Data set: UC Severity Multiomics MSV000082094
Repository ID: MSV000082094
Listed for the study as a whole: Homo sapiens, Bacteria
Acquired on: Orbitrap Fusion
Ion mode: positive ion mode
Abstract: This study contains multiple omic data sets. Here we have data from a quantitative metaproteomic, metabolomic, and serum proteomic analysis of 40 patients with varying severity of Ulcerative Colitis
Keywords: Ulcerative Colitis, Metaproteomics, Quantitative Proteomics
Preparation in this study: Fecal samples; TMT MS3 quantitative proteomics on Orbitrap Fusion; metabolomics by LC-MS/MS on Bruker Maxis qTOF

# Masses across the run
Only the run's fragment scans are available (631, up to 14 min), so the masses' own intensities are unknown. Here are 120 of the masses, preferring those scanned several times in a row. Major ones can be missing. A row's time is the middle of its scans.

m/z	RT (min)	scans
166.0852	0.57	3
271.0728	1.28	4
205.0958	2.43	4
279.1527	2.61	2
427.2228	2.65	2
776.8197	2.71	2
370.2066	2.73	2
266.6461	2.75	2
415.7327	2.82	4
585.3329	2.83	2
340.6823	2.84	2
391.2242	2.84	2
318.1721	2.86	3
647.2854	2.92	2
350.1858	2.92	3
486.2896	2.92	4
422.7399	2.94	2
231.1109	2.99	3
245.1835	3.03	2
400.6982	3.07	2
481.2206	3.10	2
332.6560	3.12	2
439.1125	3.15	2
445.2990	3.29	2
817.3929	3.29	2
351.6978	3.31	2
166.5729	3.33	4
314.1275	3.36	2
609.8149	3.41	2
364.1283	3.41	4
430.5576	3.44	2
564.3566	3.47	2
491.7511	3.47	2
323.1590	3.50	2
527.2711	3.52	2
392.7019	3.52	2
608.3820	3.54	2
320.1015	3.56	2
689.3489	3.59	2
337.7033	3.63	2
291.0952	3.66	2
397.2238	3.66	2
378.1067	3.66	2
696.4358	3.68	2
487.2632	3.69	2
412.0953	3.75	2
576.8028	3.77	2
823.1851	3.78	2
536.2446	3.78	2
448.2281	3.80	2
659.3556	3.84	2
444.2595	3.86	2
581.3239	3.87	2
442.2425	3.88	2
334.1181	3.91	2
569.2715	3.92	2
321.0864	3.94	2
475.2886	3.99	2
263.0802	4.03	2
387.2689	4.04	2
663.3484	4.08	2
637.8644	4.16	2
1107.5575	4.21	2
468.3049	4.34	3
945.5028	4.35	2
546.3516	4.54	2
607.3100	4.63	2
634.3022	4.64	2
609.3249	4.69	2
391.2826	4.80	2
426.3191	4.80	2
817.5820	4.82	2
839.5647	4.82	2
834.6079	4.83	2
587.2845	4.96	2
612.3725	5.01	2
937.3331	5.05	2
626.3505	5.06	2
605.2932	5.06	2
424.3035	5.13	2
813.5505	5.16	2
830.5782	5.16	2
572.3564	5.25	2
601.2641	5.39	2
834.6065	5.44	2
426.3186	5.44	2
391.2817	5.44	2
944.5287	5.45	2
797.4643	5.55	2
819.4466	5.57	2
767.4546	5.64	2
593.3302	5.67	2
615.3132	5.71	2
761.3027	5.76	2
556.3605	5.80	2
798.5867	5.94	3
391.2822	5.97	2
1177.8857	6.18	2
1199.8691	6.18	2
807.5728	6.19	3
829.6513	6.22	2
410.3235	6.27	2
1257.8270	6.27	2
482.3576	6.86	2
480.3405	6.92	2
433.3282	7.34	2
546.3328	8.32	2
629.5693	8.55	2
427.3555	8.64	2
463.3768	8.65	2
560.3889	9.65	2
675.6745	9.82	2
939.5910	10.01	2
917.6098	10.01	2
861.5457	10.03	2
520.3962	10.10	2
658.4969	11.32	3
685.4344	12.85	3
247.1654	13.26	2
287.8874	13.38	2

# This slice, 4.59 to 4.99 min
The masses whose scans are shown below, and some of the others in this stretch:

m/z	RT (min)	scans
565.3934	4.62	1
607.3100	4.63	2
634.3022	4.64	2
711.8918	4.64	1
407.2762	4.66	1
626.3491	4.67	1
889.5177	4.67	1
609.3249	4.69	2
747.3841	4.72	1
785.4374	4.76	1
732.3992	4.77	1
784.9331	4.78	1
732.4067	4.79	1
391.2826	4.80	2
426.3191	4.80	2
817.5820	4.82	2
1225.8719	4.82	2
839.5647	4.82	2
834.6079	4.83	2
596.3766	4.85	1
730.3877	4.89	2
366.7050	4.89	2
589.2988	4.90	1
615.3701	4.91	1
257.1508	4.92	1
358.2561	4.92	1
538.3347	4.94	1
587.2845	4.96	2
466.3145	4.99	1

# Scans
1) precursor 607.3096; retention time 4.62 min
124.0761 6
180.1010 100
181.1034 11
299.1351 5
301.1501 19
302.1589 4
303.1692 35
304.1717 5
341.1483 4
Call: Likely formula C33H42N4O7 ([M+H]+, ion C33H43N4O7+). Class: Tetrapyrroles and derivatives.
Peak formulas, by exact mass: 124.0761 = C7H10NO+ | 180.1010 = C10H14NO2+ | 301.1501 = C12H21N4O5+ | 302.1589 = C14H24NO6+ | 303.1692 = C17H23N2O3+ | 341.1483 = C19H21N2O4+

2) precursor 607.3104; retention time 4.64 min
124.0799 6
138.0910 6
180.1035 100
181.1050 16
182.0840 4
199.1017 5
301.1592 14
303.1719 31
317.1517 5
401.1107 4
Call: Tentative composition C33H43N4O7+.

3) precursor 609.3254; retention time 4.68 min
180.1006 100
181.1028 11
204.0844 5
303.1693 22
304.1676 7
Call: Likely formula C33H44N4O7 ([M+H]+, ion C33H45N4O7+). Class: Tetrapyrroles and derivatives.
Peak formulas, by exact mass: 180.1006 = C10H14NO2+ | 303.1693 = C17H23N2O3+ | 304.1676 = C21H22NO+

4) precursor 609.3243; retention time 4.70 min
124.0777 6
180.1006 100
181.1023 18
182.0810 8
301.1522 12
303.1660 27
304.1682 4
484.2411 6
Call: Likely formula C33H44N4O7 ([M+H]+, ion C33H45N4O7+). Class: Tetrapyrroles and derivatives.
Peak formulas, by exact mass: 180.1006 = C10H14NO2+ | 182.0810 = C9H12NO3+ | 301.1522 = C17H21N2O3+ | 303.1660 = C12H23N4O5+ | 484.2411 = C26H34N3O6+

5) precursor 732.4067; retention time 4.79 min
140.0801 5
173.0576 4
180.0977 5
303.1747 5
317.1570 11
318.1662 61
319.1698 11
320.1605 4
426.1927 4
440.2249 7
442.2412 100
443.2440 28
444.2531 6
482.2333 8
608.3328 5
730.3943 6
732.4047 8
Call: Formula candidates: C43H58NO9+ 0.13. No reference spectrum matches.

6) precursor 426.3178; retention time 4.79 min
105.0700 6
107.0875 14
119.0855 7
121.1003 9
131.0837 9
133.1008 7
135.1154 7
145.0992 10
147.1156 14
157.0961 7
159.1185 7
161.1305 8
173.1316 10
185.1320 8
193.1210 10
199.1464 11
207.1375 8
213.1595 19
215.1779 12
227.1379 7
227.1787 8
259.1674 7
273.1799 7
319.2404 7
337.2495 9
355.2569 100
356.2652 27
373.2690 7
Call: Composition C24H44NO5+; not identified further. Some main peaks are unassigned, so the spectrum may be mixed.

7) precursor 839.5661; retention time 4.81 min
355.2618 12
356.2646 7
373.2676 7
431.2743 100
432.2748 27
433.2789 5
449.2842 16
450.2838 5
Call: Composition C48H80NaO10+; not identified further. Class: Steroids and steroid derivatives.
Peak formulas, by exact mass: 373.2676 = C22H38NaO3+

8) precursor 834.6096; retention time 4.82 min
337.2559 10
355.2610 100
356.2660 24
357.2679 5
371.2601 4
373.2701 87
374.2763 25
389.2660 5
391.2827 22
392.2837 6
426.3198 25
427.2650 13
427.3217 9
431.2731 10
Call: Composition C48H84NO10+; not identified further. Class: Steroids and steroid derivatives.
Peak formulas, by exact mass: 337.2559 = C17H37O6+ | 355.2610 = C24H35O2+ | 373.2701 = C24H37O3+ | 389.2660 = C24H37O4+ | 391.2827 = C24H39O4+ | 426.3198 = C24H44NO5+ | 431.2731 = C33H35+

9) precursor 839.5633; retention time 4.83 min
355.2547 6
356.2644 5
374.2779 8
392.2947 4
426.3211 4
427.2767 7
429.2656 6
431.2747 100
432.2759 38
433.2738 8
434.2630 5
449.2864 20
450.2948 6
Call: Composition C48H80NaO10+; not identified further. Class: Steroids and steroid derivatives.
Peak formulas, by exact mass: 427.2767 = C25H40NaO4+ | 429.2656 = C19H41O10+

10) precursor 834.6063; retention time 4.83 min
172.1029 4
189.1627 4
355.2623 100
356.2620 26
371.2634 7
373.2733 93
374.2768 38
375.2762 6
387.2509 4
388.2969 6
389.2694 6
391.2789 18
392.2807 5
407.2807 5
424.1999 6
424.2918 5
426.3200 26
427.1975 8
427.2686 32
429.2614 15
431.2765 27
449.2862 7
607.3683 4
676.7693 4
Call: Composition C48H84NO10+; not identified further. Class: Steroids and steroid derivatives.
Peak formulas, by exact mass: 189.1627 = C14H21+ | 355.2623 = C24H35O2+ | 373.2733 = C24H37O3+ | 387.2509 = C24H35O4+ | 388.2969 = C28H38N+ | 391.2789 = C24H39O4+ | 424.2918 = C20H42NO8+ | 426.3200 = C24H44NO5+ | 427.2686 = C23H39O7+ | 429.2614 = C26H37O5+ | 431.2765 = C26H39O5+ | 449.2862 = C26H41O6+

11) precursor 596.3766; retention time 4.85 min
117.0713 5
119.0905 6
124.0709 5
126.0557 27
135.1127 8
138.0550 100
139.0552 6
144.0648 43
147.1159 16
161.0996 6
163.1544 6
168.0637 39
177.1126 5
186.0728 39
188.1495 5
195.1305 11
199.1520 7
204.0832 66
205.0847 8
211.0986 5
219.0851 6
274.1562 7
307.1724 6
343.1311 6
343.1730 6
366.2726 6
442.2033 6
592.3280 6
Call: [M+H]+ of C32H53NO9; a weak lead is CC(=O)NC1C(OC2CC3C4CCC(C(C)CCC(=O)O)C4(C)CCC3C3(C)CCC(O)CC23)OC(CO)C(O)C1O or something close to it. Class: Steroids and steroid derivatives.
Peak formulas, by exact mass: 126.0557 = C6H8NO2+ | 138.0550 = C7H8NO2+ | 144.0648 = C6H10NO3+ | 147.1159 = C11H15+ | 168.0637 = C8H10NO3+ | 219.0851 = C9H15O6+ | 274.1562 = C20H20N+ | 307.1724 = C14H27O7+ | 343.1730 = C17H27O7+ | 442.2033 = C21H32NO9+
Candidates for C32H53NO9 [M+H]+, with the chance of each: CC(=O)NC1C(OC2CC3C4CCC(C(C)CCC(=O)O)C4(C)CCC3C3(C)CCC(O)CC23)OC(CO)C(O)C1O, p=0.10 | CC(=O)NC1C(OC2CCC3(C)C(C2)CC(O)C2C3CCC3(C)C(C(C)CCC(=O)O)CCC23)OC(CO)C(O)C1O, p=0.08 | CC(=O)NC1C(OC2CC3CC(O)CCC3(C)C3CCC4(C)C(C(C)CCC(=O)O)CCC4C23)OC(CO)C(O)C1O, p=0.05 | CC(=O)NC1C(OC2CCC3(C)C(CCC4C3CC(O)C3(C)C(C(C)CCC(=O)O)CCC43)C2)OC(CO)C(O)C1O, p=0.05 | CC(=O)NC1C(OC2CCC3(C)C(C2)C(O)CC2C4CCC(C(C)CCC(=O)O)C4(C)CCC23)OC(CO)C(O)C1O, p=0.04 | something else, p=0.68

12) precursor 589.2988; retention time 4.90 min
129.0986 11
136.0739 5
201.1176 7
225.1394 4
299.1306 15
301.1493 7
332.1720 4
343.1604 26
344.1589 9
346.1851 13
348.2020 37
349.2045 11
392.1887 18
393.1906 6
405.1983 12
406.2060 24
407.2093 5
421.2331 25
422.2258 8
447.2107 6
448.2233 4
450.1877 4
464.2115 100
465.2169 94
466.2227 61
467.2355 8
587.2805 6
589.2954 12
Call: Likely formula C33H40N4O6 ([M+H]+, ion C33H41N4O6+). Class: Tetrapyrroles and derivatives.
Peak formulas, by exact mass: 225.1394 = C15H17N2+ | 301.1493 = C12H21N4O5+ | 343.1604 = C14H23N4O6+ | 344.1589 = C18H22N3O4+ | 405.1983 = C21H29N2O6+ | 422.2258 = C21H32N3O6+ | 447.2107 = C28H31O5+ | 450.1877 = C26H28NO6+ | 465.2169 = C30H29N2O3+ | 589.2954 = precursor
Candidates for C33H40N4O6 [M+H]+, with the chance of each: CC=C1C(=CC2=NC(=Cc3[nH]c(CC4NC(=O)C(CC)=C4C)c(C)c3CCC(=O)O)C(CCC(=O)O)=C2C)NC(=O)C1C (in silico), p=0.13 | something else, p=0.87

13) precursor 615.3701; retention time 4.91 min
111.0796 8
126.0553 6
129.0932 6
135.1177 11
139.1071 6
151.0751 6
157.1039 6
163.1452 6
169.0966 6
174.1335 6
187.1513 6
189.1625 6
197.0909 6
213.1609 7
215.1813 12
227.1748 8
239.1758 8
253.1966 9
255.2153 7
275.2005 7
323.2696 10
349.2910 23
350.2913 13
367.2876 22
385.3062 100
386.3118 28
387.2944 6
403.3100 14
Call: Likely formula C32H54O11 ([M+H]+, ion C32H55O11+). Class: Steroids and steroid derivatives.
Peak formulas, by exact mass: 111.0796 = C7H11O+ | 151.0751 = C9H11O2+ | 189.1625 = C14H21+ | 213.1609 = C16H21+ | 275.2005 = C18H27O2+ | 323.2696 = C24H35+ | 349.2910 = C19H41O5+ | 385.3062 = C26H41O2+

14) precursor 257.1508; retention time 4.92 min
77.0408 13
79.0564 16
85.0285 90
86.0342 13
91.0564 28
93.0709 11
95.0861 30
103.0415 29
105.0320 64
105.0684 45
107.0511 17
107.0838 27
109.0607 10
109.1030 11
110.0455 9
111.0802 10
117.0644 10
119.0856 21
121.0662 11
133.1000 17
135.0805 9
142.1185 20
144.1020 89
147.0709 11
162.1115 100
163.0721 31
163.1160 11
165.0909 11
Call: By mass alone: 119.0856 C9H11+, 95.0861 C7H11+, 85.0285 C4H5O2+. Formula: undetermined. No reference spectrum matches.

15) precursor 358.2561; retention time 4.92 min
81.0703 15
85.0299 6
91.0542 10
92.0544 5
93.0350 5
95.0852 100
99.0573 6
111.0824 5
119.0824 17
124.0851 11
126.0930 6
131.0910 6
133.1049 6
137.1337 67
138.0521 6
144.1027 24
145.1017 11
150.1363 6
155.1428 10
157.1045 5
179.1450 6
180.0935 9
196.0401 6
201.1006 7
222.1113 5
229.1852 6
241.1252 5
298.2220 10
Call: Composition C19H36NO5+; not identified further. This scan alone may not settle the call.
Peak formulas, by exact mass: 81.0703 = C6H9+ | 91.0542 = C7H7+ | 95.0852 = C7H11+ | 145.1017 = C11H13+ | 155.1428 = C10H19O+

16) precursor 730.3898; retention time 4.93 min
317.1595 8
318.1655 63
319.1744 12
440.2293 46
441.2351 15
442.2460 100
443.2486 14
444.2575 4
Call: Formula candidates: C43H56NO9+ 0.17. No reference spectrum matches.

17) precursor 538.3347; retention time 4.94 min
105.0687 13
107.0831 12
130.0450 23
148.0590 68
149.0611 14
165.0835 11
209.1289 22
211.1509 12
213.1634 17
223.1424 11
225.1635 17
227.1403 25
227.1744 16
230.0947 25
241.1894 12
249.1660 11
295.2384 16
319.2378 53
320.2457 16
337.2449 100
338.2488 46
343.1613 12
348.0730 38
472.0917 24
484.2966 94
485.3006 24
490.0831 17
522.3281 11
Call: Likely Glu-CA, CC(CCC(=O)NC(CCC(=O)O)C(=O)O)C1CCC2C3C(O)CC4CC(O)CCC4(C)C3CC(O)C12C or a close isomer (C29H47NO8, [M+H]+). Class: Steroids and steroid derivatives. This scan alone may not settle the call.
Peak formulas, by exact mass: 105.0687 = C8H9+ | 148.0590 = C5H10NO4+ | 213.1634 = C16H21+ | 225.1635 = C17H21+ | 227.1403 = C16H19O+ | 230.0947 = C17H12N+ | 295.2384 = C22H31+
Candidates for C29H47NO8 [M+H]+, with the chance of each: Glu-CA, CC(CCC(=O)NC(CCC(=O)O)C(=O)O)C1CCC2C3C(O)CC4CC(O)CCC4(C)C3CC(O)C12C, p=0.34 | something else, p=0.66

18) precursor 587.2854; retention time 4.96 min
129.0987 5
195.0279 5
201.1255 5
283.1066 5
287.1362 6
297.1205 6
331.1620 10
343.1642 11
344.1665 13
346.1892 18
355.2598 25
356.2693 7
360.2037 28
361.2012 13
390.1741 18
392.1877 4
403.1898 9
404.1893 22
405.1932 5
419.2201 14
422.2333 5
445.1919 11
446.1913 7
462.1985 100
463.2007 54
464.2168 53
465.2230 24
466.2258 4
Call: Likely formula C33H38N4O6 ([M+H]+, ion C33H39N4O6+). Class: Tetrapyrroles and derivatives.
Peak formulas, by exact mass: 201.1255 = C14H17O+ | 283.1066 = C16H15N2O3+ | 343.1642 = C19H23N2O4+ | 346.1892 = C22H24N3O+ | 360.2037 = C23H26N3O+ | 403.1898 = C26H27O4+ | 445.1919 = C30H25N2O2+ | 446.1913 = C27H28NO5+ | 462.1985 = C26H28N3O5+ | 463.2007 = C30H27N2O3+

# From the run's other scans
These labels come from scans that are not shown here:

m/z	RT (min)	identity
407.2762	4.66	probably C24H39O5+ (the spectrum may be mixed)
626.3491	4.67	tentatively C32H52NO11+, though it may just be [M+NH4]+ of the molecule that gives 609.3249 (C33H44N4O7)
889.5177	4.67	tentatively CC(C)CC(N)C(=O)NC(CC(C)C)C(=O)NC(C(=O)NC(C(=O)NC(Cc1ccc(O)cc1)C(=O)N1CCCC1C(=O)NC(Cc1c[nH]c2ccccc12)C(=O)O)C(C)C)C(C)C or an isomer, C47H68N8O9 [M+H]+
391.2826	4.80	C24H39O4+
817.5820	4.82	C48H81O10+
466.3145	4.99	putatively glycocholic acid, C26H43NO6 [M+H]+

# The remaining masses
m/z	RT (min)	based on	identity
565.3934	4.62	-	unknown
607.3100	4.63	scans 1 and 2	probably C33H42N4O7 [M+H]+
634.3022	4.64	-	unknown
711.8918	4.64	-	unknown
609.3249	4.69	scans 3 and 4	probably C33H44N4O7 [M+H]+
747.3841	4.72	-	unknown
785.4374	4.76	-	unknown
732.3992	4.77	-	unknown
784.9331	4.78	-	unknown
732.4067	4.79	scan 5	unknown
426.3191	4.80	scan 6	probably C24H44NO5+ (the spectrum may be mixed)
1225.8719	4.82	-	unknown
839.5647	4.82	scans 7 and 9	C48H80NaO10+
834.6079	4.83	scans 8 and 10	C48H84NO10+
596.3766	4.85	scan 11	tentatively CC(=O)NC1C(OC2CC3C4CCC(C(C)CCC(=O)O)C4(C)CCC3C3(C)CCC(O)CC23)OC(CO)C(O)C1O or an isomer, C32H53NO9 [M+H]+
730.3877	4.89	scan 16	unknown
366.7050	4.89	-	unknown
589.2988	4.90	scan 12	probably C33H40N4O6 [M+H]+
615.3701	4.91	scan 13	probably C32H54O11 [M+H]+
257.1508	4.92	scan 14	unknown
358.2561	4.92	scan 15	probably C19H36NO5+
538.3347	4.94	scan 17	likely Glu-CA or an isomer, C29H47NO8 [M+H]+
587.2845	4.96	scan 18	probably C33H38N4O6 [M+H]+